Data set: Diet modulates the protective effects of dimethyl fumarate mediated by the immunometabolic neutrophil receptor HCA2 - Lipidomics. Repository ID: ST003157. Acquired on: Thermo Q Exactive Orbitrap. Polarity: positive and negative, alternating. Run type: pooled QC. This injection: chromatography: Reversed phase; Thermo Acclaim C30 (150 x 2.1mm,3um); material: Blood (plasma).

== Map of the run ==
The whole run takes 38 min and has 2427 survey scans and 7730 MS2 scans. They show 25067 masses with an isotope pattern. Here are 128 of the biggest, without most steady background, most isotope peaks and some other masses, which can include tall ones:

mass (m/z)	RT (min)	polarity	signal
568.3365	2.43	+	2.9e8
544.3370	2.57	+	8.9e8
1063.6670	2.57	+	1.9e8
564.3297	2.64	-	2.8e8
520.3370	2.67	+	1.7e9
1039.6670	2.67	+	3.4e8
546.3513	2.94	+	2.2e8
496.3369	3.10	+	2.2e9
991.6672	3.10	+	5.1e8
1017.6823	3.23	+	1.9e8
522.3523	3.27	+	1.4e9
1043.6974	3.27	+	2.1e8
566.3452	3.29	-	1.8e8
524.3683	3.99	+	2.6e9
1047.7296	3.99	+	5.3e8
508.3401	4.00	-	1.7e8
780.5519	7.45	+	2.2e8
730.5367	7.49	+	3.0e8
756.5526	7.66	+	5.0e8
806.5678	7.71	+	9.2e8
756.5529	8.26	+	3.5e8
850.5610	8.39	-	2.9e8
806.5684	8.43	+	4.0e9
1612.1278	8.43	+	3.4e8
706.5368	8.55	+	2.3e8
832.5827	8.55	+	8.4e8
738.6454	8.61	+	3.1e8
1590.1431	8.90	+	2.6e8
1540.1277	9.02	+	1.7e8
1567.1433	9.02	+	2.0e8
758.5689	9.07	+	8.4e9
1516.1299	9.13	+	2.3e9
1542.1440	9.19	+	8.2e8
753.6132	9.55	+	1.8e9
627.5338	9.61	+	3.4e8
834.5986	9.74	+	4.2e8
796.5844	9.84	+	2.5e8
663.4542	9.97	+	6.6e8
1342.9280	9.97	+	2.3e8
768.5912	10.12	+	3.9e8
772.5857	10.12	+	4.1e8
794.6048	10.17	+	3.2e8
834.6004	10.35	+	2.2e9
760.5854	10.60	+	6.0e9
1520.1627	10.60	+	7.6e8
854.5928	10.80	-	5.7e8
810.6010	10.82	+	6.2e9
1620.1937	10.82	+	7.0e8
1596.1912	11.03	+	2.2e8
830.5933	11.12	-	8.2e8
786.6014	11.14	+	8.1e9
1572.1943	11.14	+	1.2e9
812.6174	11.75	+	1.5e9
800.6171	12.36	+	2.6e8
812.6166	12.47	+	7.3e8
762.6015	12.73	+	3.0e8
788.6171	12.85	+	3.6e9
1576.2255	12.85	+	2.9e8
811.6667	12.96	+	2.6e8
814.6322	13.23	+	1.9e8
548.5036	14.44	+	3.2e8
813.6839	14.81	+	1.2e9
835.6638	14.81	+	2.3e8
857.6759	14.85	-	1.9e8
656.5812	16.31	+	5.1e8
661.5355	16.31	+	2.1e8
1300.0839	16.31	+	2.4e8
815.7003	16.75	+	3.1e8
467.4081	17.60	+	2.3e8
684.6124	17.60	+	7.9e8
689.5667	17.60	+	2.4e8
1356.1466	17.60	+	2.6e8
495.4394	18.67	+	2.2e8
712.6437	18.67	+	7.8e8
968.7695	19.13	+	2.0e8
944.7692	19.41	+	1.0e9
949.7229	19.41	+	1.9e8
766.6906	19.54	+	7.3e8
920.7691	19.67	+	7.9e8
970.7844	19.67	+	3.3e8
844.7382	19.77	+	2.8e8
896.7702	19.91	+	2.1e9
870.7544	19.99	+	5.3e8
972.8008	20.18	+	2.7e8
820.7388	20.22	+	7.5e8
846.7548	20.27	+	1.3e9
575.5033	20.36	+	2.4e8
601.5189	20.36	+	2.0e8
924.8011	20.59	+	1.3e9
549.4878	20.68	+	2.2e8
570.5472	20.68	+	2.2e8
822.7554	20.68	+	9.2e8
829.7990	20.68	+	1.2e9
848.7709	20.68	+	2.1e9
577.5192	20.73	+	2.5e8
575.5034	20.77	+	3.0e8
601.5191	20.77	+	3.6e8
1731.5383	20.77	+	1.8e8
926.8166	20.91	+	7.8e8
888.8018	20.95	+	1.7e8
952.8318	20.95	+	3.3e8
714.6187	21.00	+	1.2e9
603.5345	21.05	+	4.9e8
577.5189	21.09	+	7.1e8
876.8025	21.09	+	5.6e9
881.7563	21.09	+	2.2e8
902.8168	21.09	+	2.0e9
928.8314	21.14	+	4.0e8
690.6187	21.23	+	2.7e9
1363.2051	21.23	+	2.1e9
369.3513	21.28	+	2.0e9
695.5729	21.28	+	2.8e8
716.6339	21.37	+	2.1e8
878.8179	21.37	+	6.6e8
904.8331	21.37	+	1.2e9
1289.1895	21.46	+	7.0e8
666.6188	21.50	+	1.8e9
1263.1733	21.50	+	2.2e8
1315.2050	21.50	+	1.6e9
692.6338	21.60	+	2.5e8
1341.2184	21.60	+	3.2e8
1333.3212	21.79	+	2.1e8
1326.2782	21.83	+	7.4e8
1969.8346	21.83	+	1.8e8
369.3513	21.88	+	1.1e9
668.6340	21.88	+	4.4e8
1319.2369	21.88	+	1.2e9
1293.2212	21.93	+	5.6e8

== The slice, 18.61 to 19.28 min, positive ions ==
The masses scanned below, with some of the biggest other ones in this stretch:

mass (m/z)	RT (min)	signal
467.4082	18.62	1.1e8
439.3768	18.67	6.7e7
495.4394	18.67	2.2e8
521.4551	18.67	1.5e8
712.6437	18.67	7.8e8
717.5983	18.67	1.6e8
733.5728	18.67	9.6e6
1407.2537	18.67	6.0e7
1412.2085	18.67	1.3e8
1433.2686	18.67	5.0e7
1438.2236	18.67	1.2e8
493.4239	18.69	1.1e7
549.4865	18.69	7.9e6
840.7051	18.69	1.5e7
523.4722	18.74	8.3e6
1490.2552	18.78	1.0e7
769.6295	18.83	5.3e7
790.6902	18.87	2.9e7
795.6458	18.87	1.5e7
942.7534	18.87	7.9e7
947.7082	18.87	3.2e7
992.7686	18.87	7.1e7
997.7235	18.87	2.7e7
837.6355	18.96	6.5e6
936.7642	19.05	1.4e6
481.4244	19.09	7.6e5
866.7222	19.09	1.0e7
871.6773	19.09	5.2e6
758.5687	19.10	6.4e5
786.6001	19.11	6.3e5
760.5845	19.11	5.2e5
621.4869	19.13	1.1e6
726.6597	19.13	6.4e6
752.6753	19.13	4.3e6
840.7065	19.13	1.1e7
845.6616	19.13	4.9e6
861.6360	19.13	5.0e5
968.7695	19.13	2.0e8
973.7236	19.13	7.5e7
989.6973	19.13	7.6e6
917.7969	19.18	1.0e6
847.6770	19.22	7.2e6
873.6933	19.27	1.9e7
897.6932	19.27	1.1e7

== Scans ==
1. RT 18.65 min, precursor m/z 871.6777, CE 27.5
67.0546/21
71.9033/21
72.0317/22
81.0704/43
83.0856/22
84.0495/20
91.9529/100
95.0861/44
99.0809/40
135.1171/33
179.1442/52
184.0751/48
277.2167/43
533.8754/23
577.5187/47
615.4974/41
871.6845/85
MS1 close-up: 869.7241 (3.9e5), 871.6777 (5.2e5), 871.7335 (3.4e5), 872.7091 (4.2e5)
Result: By mass alone: 135.1171 C10H15+, 95.0861 C7H11+, 83.0856 C6H11+, 81.0704 C6H9+, 67.0546 C5H7+.

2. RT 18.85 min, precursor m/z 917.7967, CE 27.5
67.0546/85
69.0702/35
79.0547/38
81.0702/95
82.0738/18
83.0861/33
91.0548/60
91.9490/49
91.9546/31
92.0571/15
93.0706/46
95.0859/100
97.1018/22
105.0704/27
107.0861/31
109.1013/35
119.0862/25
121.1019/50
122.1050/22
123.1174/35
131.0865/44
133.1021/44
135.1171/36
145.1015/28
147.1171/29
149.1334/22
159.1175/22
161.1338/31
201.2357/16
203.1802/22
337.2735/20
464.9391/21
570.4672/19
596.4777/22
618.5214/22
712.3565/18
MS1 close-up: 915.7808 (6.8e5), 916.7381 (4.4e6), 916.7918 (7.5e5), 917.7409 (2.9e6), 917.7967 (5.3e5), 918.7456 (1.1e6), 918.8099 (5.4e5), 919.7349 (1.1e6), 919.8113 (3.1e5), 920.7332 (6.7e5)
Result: Best ion formula, uncertain: C57H106NO7+. The spectrum may be mixed.

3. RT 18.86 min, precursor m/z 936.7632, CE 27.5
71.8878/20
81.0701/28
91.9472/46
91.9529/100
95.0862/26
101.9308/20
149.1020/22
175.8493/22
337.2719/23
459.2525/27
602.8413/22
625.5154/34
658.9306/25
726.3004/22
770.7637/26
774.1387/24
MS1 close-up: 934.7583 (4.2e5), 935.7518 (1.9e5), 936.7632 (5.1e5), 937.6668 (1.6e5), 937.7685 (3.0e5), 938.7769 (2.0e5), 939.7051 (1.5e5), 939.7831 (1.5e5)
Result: Composition C57H103NNaO7+; not identified further. Another ion of the same compound would help confirm this. Some main peaks are unassigned, so the spectrum may be mixed.

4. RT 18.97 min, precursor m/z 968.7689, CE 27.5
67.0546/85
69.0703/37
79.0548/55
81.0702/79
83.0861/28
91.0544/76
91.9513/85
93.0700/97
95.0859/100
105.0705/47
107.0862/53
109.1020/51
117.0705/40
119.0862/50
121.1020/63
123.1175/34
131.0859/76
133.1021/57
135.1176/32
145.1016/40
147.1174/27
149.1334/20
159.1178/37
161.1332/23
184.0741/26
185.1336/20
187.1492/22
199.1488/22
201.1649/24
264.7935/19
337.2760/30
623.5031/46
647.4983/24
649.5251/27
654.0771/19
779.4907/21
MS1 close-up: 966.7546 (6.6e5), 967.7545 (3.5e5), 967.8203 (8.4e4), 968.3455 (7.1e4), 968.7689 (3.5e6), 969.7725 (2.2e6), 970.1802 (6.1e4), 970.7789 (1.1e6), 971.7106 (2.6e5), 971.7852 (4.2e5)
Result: Composition C63H102NO6+; not identified further. Class: Glycerolipids.

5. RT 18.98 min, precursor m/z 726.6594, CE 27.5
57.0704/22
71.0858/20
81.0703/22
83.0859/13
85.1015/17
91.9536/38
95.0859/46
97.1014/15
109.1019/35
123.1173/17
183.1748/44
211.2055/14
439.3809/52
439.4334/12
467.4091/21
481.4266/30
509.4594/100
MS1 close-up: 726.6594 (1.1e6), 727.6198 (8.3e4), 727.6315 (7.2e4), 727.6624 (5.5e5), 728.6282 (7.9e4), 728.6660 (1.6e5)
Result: [M+NH4]+ of TG 41:0, C44H84O6 (rule-based lipid annotation). Only the total of carbons and double bonds is known.

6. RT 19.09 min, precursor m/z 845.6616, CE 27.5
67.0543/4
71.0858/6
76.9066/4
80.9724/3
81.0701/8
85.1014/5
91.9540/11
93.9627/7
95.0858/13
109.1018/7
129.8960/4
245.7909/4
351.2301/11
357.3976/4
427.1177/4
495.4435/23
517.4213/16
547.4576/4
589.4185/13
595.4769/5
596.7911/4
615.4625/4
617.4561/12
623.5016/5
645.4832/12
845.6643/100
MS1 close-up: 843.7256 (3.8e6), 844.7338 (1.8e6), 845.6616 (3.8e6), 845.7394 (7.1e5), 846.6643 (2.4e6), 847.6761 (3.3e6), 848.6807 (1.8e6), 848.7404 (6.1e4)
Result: Best ion formula, uncertain: C53H90NaO6+.

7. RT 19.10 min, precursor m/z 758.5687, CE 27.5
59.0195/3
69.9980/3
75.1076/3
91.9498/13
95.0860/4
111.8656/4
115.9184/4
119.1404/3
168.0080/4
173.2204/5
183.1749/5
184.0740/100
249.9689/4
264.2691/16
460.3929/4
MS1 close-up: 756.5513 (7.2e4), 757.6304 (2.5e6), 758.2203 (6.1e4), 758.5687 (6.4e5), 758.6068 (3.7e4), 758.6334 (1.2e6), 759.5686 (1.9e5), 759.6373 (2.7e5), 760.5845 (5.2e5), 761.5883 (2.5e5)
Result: Peaks explained: 264.2691 C18H34N+, 184.0740 C5H15NO4P+, 183.1749 C12H23O+. [M+H]+ of PC 34:2, C42H80NO8P.

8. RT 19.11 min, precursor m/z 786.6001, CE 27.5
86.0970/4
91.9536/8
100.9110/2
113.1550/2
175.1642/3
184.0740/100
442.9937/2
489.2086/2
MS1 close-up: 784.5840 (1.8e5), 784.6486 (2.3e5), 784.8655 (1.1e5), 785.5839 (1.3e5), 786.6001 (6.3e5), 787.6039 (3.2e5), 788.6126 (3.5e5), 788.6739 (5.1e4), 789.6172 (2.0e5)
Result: Level 3: PC 36:2 | C44H84NO8P | [M+H]+.

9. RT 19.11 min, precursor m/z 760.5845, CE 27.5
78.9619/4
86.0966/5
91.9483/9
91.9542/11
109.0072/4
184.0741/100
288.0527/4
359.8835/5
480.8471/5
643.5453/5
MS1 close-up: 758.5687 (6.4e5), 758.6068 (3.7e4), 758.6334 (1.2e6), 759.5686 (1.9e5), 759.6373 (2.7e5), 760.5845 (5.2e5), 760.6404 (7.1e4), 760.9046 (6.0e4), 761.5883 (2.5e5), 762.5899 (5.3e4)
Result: Level 3: PC 34:1 | C42H82NO8P | [M+H]+.

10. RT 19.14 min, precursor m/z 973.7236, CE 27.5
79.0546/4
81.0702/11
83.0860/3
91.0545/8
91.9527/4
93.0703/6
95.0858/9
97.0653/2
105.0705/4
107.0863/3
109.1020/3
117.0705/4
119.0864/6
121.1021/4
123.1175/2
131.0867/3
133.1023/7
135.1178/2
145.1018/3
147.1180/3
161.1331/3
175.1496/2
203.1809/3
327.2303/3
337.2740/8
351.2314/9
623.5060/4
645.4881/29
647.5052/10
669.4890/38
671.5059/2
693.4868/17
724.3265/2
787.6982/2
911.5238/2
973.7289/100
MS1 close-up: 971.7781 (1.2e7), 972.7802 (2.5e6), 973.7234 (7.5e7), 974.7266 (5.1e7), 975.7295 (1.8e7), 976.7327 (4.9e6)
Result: Elutes with scan 4, and together they fit one molecule, C63H98O6, as [M+NH4]+ there and [M+Na]+ here. The ion is then C63H98NaO6+.

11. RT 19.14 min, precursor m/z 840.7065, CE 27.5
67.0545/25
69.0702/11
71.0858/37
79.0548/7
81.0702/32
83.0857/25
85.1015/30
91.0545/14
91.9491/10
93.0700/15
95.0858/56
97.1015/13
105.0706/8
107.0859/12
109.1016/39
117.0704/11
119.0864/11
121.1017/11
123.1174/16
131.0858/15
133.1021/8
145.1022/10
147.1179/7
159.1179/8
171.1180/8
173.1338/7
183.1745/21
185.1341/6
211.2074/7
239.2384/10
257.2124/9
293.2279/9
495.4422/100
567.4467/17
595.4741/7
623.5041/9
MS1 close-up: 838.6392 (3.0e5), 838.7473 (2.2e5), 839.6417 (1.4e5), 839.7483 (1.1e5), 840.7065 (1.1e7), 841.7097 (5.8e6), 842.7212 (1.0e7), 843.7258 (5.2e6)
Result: Elutes with scan 6, and together they fit one molecule, C53H90O6, as [M+Na]+ there and [M+NH4]+ here. Level 3: TG 50:6 | C53H90O6 | [M+NH4]+. Sum composition; the individual chains are not resolved.

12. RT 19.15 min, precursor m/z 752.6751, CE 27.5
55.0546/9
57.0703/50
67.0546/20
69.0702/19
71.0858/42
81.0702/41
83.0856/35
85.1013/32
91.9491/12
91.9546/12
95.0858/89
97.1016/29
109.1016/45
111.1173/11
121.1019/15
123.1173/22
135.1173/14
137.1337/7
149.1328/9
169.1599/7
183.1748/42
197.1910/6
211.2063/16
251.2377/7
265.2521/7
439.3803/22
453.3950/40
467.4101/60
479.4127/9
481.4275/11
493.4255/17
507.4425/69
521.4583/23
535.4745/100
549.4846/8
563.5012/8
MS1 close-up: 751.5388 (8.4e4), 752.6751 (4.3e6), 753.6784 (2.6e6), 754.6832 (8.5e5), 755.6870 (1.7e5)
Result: Level 3: TG 43:1 | C46H86O6 | [M+NH4]+. Only the total of carbons and double bonds is known.

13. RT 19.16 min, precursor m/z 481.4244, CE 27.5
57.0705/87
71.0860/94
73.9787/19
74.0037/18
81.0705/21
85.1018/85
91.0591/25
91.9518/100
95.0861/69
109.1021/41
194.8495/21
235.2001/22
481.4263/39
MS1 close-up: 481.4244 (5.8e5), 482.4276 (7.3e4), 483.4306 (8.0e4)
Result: Composition C30H57O4+; not identified further. Possibly formed in the source.

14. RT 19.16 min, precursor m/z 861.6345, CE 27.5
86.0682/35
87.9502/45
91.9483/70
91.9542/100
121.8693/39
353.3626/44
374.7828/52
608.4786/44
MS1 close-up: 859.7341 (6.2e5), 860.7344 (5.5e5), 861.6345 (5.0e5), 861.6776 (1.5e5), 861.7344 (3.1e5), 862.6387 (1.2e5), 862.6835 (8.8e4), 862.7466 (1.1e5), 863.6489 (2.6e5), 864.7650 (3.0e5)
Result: Comes out with scan 11, and together they fit one molecule, C53H90O6, as [M+NH4]+ there and [M+K]+ here. So this ion is probably C53H90KO6+.

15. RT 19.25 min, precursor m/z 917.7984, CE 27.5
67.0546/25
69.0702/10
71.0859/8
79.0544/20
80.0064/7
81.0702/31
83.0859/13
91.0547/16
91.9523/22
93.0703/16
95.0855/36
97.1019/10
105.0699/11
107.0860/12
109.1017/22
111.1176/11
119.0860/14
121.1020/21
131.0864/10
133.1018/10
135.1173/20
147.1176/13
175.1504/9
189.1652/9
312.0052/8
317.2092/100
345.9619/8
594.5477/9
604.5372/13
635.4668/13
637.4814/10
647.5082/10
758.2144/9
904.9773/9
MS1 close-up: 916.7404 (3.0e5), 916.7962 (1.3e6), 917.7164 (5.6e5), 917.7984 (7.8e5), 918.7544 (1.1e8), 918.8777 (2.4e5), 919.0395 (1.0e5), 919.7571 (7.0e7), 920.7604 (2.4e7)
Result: Best ion formula, uncertain: C57H106NO7+. The selected precursor is its M+1 isotope peak.

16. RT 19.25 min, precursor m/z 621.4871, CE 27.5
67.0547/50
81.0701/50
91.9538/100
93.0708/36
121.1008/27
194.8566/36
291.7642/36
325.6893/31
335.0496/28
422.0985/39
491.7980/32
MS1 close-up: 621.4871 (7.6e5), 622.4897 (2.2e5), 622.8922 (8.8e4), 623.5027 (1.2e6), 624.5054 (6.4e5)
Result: Best ion formula, uncertain: C41H65O4+. Some main peaks are unassigned, so the spectrum may be mixed.

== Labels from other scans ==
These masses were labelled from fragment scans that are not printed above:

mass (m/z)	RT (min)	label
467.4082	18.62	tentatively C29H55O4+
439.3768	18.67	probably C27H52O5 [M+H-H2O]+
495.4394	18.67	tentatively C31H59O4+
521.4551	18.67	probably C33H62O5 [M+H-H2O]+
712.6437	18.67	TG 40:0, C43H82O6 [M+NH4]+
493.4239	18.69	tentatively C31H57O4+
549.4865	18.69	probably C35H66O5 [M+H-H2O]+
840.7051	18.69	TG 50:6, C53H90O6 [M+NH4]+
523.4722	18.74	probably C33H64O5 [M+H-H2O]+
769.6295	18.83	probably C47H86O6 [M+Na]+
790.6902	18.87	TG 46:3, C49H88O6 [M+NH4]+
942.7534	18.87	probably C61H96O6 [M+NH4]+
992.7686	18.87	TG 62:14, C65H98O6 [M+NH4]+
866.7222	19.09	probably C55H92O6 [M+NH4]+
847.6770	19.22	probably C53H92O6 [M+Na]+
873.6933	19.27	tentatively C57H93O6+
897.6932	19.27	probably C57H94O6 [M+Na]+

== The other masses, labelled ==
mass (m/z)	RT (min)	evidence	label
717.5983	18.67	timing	probably [M+Na]+ of the molecule that gives 712.6437 (TG 40:0)
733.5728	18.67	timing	probably [M+K]+ of the molecule that gives 712.6437 (TG 40:0)
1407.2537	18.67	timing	probably [2M+NH4]+ of the molecule that gives 712.6437 (TG 40:0)
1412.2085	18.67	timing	probably [2M+Na]+ of the molecule that gives 712.6437 (TG 40:0)
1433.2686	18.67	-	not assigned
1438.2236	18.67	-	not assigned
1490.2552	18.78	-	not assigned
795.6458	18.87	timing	probably [M+Na]+ of the molecule that gives 790.6902 (TG 46:3)
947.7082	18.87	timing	probably [M+Na]+ of the molecule that gives 942.7534 (C61H96O6)
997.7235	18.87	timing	probably [M+Na]+ of the molecule that gives 992.7686 (TG 62:14)
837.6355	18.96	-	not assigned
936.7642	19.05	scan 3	probably C57H103NNaO7+ (the spectrum may be mixed)
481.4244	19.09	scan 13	C30H57O4+
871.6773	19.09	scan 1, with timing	probably [M+Na]+ of the molecule that gives 866.7222 (C55H92O6)
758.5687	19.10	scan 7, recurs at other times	PC 34:2, C42H80NO8P [M+H]+ (perhaps background, or a peak's tail)
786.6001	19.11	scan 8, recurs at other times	PC 36:2, C44H84NO8P [M+H]+ (perhaps background, or a peak's tail)
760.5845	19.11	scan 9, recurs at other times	PC 34:1, C42H82NO8P [M+H]+ (perhaps background, or a peak's tail)
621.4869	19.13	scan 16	tentatively C41H65O4+ (the spectrum may be mixed)
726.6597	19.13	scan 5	TG 41:0, C44H84O6 [M+NH4]+
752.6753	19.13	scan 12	TG 43:1, C46H86O6 [M+NH4]+
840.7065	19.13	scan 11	TG 50:6, C53H90O6 [M+NH4]+
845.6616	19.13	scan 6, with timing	probably [M+Na]+ of the molecule that gives 840.7065 (TG 50:6)
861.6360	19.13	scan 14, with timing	probably [M+K]+ of the molecule that gives 840.7065 (TG 50:6)
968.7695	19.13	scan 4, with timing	probably [M+NH4]+ of the molecule that gives 973.7236 (C63H98O6)
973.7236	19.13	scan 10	probably C63H98O6 [M+Na]+
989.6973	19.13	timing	probably [M+K]+ of the molecule that gives 973.7236 (C63H98O6)
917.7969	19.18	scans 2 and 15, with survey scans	probably an isotope peak of 916.7929

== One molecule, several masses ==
- At 18.67 min, 5 masses probably come from one molecule, TG 40:0 (C43H82O6): 712.6437 [M+NH4]+, 717.5983 [M+Na]+, 733.5728 [M+K]+, 1412.2085 [2M+Na]+ and 1407.2537 [2M+NH4]+.
- At 18.87 min, 2 masses probably come from one molecule, TG 62:14 (C65H98O6): 992.7686 [M+NH4]+ and 997.7235 [M+Na]+.
- At 18.87 min, 2 masses probably come from one molecule, TG 46:3 (C49H88O6): 790.6902 [M+NH4]+ and 795.6458 [M+Na]+.
- At 18.87 min, 2 masses probably come from one molecule, C61H96O6: 942.7534 [M+NH4]+ and 947.7082 [M+Na]+.
- At 19.09 min, 2 masses probably come from one molecule, C55H92O6: 866.7222 [M+NH4]+ and 871.6773 [M+Na]+.
- At 19.13 min, 3 masses probably come from one molecule, TG 50:6 (C53H90O6): 840.7065 [M+NH4]+, 845.6616 [M+Na]+ and 861.6360 [M+K]+.
- At 19.13 min, 3 masses probably come from one molecule, C63H98O6: 973.7236 [M+Na]+, 968.7695 [M+NH4]+ and 989.6973 [M+K]+.